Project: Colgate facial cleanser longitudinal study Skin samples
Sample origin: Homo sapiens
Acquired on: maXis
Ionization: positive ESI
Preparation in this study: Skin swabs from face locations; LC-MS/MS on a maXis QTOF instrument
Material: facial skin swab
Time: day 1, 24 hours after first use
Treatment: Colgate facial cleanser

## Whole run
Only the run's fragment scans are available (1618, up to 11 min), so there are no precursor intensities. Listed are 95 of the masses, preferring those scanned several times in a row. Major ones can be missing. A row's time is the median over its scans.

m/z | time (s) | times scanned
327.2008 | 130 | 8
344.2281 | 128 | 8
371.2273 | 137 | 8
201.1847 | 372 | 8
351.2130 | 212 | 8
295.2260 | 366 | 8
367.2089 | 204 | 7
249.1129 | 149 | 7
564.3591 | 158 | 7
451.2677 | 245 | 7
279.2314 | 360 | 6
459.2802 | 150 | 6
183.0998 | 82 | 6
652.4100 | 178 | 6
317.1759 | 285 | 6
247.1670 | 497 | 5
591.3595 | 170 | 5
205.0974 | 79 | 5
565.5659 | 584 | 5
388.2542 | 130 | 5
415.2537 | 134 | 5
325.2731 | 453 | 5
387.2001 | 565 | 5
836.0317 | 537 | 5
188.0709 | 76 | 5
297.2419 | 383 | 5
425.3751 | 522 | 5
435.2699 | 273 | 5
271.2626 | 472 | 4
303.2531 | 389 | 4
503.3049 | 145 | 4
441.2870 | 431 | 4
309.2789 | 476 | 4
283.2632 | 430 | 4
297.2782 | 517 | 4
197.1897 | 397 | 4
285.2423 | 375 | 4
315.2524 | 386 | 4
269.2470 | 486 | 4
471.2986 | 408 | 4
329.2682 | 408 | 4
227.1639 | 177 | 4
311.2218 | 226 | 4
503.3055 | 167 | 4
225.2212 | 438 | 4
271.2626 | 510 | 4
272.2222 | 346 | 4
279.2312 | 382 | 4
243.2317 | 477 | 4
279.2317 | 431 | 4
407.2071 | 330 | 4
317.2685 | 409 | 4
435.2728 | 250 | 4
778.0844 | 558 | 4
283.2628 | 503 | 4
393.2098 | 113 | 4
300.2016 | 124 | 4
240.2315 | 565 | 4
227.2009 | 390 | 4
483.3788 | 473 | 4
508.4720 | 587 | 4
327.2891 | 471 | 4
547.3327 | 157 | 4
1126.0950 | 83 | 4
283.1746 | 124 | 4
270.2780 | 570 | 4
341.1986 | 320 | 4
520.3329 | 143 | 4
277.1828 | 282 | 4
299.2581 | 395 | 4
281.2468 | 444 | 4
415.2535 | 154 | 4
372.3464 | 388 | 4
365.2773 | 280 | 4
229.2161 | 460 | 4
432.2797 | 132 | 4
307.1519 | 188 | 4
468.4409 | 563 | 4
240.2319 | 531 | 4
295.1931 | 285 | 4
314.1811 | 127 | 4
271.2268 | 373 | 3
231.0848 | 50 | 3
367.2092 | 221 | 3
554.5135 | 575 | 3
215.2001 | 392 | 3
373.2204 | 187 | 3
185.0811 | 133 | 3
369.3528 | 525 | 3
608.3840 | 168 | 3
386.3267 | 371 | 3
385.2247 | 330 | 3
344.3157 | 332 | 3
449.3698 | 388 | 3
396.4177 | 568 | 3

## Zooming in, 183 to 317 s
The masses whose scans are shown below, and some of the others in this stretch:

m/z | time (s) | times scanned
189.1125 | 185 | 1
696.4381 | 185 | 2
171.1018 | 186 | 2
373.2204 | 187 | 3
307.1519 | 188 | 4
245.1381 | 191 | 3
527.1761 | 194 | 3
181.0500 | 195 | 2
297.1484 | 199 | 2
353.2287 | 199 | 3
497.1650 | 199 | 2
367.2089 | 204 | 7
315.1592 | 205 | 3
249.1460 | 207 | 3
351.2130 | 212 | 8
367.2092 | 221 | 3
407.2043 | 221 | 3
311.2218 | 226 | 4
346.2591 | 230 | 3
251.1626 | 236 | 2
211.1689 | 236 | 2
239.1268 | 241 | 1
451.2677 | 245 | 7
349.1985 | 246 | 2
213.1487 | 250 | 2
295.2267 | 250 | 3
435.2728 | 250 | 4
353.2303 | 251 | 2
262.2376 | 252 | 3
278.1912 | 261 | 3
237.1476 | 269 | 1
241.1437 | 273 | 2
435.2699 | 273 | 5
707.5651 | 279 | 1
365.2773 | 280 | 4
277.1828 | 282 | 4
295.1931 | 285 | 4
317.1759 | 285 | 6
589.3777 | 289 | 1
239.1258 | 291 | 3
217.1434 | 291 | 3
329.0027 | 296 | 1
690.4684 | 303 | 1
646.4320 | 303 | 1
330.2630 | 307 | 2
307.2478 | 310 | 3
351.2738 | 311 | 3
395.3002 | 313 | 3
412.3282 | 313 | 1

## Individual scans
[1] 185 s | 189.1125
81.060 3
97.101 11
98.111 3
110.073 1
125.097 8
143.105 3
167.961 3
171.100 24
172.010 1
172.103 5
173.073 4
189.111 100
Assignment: Mass differences fit CH2O2 + H2O to 125.097. [M+H]+ of C9H16O4; best candidate, uncertain: Azelaic acid, O=C(O)CCCCCCCC(=O)O. Class: Fatty Acyls.
Structure candidates for C9H16O4 [M+H]+, most likely first: Azelaic acid, O=C(O)CCCCCCCC(=O)O, p=67%; none of these, p=33%

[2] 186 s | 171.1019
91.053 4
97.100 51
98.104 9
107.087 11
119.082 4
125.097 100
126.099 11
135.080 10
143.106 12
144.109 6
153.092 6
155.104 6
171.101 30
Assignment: Comes out with scan 1, and the two masses fit one molecule, C9H16O4, as [M+H]+ there and [M+H-H2O]+ here. That would make the ion C9H15O3+.

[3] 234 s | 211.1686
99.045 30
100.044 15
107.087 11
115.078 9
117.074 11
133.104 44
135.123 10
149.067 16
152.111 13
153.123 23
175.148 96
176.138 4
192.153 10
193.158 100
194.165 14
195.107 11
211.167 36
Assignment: Likely formula C13H22O2 ([M+H]+, ion C13H23O2+).
Structure candidates for C13H22O2 [M+H]+, most likely first: 2,6,6,10-tetramethyl-1-oxaspiro[4.5]decan-9-one, CC1CCC2(O1)C(C)C(=O)CCC2(C)C, p=12%; 2,6,6,10-tetramethyl-1-oxaspiro[4.5]dec-9-en-7-ol, CC1=CCC(O)C(C)(C)C12CCC(C)O2, p=5%; 2,5,5,8a-tetramethyl-2,3,4,8-tetrahydrochromen-4a-ol, CC1CCC2(O)C(C)(C)C=CCC2(C)O1, p=5%; none of these, p=78%

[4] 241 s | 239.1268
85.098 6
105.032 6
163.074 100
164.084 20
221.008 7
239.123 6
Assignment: Likely formula C13H18O4 ([M+H]+, ion C13H19O4+). Class: Benzene and substituted derivatives.

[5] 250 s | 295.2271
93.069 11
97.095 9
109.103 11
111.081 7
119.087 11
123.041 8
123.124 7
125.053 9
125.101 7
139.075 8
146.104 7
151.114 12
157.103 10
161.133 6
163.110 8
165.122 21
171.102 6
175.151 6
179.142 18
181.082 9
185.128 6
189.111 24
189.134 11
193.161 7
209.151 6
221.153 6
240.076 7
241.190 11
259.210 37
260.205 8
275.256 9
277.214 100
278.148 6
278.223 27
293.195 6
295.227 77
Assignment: Ion formula C18H31O3+; adduct and structure open.
Structure candidates for C18H30O3 [M+H]+, most likely first: 8-(5-hexylfuran-2-yl)octanoic acid, CCCCCCc1ccc(CCCCCCCC(=O)O)o1, p=15%; OPC-8, CCC=CCC1C(=O)CCC1CCCCCCCC(=O)O, p=5%; 5-pentyl-2-furannonanoic acid, CCCCCc1ccc(CCCCCCCCC(=O)O)o1, p=5%; none of these, p=75%

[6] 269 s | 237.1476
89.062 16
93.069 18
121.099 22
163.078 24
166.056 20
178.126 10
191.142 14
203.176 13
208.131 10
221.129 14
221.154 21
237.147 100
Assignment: Mass differences fit CH2O2 to 191.142. Best ion formula, uncertain: C14H21O3+.

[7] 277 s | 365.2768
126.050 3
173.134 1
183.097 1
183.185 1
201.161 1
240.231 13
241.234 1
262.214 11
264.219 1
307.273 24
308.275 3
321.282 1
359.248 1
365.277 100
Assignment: [M+Na]+ of C19H38N2O3: Lauramidopropyl betaine, CCCCCCCCCCCC(=O)NCCC[N+](C)(C)CC(=O)[O-], or an isomer much like it. Class: Carboxylic acids and derivatives.

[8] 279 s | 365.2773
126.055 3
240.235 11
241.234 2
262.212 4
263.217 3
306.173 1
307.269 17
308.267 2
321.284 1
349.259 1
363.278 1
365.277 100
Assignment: [M+Na]+ of C19H38N2O3: Lauramidopropyl betaine, CCCCCCCCCCCC(=O)NCCC[N+](C)(C)CC(=O)[O-], or an isomer much like it. Class: Carboxylic acids and derivatives.

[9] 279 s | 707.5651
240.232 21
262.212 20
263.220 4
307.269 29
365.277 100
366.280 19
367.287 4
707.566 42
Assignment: Comes out with scan 7, and together they fit one molecule, C19H38N2O3, as [M+Na]+ there and [2M+Na]+ here. The ion is then C38H76N4NaO6+.

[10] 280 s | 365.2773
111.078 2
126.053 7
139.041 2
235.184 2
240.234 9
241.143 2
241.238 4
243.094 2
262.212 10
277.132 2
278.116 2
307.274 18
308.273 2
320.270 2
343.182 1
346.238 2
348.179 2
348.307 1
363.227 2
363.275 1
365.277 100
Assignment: [M+Na]+ of C19H38N2O3: Lauramidopropyl betaine, CCCCCCCCCCCC(=O)NCCC[N+](C)(C)CC(=O)[O-], or an isomer much like it. Class: Carboxylic acids and derivatives.

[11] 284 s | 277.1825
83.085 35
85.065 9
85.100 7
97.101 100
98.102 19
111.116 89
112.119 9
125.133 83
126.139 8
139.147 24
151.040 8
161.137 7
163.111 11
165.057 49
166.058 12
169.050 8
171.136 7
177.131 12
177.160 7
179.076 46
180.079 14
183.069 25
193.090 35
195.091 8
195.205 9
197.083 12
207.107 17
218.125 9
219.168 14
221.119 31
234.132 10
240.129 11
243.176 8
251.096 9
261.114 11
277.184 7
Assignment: Ion formula C14H29O3S+; adduct and structure open.

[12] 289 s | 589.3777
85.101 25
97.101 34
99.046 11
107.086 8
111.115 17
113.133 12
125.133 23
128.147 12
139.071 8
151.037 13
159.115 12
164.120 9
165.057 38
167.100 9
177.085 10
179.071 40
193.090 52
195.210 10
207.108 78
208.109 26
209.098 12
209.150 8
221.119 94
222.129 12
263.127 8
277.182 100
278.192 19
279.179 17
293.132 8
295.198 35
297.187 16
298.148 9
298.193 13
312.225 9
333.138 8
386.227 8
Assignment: Ion formula C28H61O8S2+; adduct and structure open.

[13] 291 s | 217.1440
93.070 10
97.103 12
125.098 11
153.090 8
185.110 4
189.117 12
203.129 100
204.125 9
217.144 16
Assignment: Likely formula C11H20O4 ([M+H]+, ion C11H21O4+).
Structure candidates for C11H20O4 [M+H]+, most likely first: Dimethyl azelate, COC(=O)CCCCCCCC(=O)OC, p=29%; 10-Methoxy-10-oxodecanoic acid, COC(=O)CCCCCCCCC(=O)O, p=6%; Undecanedioic acid, O=C(O)CCCCCCCCCC(=O)O, p=5%; none of these, p=60%

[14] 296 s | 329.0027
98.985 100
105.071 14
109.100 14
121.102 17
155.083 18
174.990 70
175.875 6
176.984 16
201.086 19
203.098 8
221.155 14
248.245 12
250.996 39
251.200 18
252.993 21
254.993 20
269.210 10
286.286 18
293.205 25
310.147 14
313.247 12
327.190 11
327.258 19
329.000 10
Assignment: By mass alone: 105.071 C8H9+. Formula: undetermined. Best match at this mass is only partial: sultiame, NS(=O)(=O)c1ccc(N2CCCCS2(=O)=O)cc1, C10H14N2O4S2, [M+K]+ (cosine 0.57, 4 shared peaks).

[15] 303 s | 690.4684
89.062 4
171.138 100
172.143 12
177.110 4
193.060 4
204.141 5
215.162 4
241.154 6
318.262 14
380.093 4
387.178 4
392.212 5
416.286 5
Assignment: Best ion formula, uncertain: C32H68NO14+. This ion alone may not settle the call.

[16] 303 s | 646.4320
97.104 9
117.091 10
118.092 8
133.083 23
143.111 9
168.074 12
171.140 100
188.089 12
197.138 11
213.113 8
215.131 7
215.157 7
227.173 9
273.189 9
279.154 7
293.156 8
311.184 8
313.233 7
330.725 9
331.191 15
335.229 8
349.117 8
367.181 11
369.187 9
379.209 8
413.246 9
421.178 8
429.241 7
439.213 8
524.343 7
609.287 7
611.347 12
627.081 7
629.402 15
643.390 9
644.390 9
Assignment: Ion formula C30H64NO13+; adduct and structure open. This scan alone may not settle the call. Some main peaks are unassigned, so the spectrum may be mixed.

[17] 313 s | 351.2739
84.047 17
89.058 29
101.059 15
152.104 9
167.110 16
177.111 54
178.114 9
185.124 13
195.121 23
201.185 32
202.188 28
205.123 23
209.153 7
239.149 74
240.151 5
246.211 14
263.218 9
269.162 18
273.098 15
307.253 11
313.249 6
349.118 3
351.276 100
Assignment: Best ion formula, uncertain: C18H39O6+.

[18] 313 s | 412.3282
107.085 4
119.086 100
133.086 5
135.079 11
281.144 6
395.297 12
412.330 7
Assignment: Likely formula C20H42O7 ([M+NH4]+, ion C20H46NO7+). Class: Organooxygen compounds. This scan alone may not settle the call.
Structure candidates for C20H42O7 [M+NH4]+, most likely first: CCCCCCCCOCCOCCOCCOCCOCCOCCO, p=38%; none of these, p=62%

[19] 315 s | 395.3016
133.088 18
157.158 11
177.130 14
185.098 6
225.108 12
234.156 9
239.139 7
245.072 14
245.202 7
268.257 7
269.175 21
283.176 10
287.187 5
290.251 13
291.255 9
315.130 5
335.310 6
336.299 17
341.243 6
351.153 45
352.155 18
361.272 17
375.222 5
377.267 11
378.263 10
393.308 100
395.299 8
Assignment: Comes out with scan 18, and together they fit one molecule, C20H42O7, as [M+NH4]+ there and [M+H]+ here. So this ion is probably C20H43O7+.

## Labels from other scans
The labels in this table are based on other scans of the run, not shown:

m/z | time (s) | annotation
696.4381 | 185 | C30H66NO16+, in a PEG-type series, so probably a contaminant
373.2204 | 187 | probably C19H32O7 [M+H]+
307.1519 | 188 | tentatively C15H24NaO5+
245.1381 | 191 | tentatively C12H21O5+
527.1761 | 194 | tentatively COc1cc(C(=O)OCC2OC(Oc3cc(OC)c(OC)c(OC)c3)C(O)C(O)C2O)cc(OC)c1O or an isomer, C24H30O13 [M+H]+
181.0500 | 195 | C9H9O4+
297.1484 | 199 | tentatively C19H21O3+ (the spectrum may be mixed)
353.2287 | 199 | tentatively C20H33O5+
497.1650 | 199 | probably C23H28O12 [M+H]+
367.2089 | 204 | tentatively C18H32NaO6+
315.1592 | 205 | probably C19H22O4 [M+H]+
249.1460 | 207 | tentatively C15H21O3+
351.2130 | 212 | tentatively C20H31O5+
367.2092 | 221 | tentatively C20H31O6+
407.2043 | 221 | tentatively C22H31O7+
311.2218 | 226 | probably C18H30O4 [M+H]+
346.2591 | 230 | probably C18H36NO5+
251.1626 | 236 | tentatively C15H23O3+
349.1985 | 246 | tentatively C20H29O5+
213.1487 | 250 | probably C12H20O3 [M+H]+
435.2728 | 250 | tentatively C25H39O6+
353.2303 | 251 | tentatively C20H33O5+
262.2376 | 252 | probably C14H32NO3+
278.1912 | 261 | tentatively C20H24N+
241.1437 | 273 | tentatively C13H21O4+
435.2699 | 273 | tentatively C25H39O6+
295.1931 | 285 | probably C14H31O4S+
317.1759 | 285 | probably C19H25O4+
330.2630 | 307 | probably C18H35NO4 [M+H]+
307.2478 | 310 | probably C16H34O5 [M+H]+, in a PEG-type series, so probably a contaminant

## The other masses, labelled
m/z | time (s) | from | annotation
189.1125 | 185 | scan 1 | tentatively Azelaic acid, C9H16O4 [M+H]+
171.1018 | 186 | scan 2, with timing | probably [M+H-H2O]+ of the molecule that gives 189.1125 (tentatively Azelaic acid)
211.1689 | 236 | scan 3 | probably C13H22O2 [M+H]+
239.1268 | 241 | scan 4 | probably C13H18O4 [M+H]+
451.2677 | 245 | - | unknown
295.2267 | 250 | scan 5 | C18H31O3+
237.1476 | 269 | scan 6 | tentatively C14H21O3+
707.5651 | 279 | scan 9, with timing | probably [2M+Na]+ of the molecule that gives 365.2773 (Lauramidopropyl betaine or an isomer), usually a lab contaminant
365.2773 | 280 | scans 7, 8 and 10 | Lauramidopropyl betaine or an isomer, C19H38N2O3 [M+Na]+, usually a lab contaminant
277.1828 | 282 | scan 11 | C14H29O3S+
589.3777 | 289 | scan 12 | C28H61O8S2+
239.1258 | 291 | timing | probably [M+Na]+ of the molecule that gives 217.1434 (C11H20O4)
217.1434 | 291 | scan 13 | probably C11H20O4 [M+H]+
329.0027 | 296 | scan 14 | unknown
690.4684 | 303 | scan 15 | tentatively C32H68NO14+
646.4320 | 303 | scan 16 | probably C30H64NO13+ (the spectrum may be mixed)
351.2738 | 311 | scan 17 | tentatively C18H39O6+, in a PEG-type series, so probably a contaminant
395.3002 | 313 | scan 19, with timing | probably [M+H]+ of the molecule that gives 412.3282 (C20H42O7)
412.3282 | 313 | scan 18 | probably C20H42O7 [M+NH4]+

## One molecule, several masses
- At 185 s, 2 masses probably come from one molecule, tentatively Azelaic acid (C9H16O4): 189.1125 [M+H]+ and 171.1018 [M+H-H2O]+.
- At 280 s, 2 masses probably come from one molecule, Lauramidopropyl betaine or an isomer (C19H38N2O3), usually a lab contaminant: 365.2773 [M+Na]+ and 707.5651 [2M+Na]+.
- At 291 s, 2 masses probably come from one molecule, C11H20O4: 217.1434 [M+H]+ and 239.1258 [M+Na]+.
- At 313 s, 2 masses probably come from one molecule, C20H42O7: 412.3282 [M+NH4]+ and 395.3002 [M+H]+.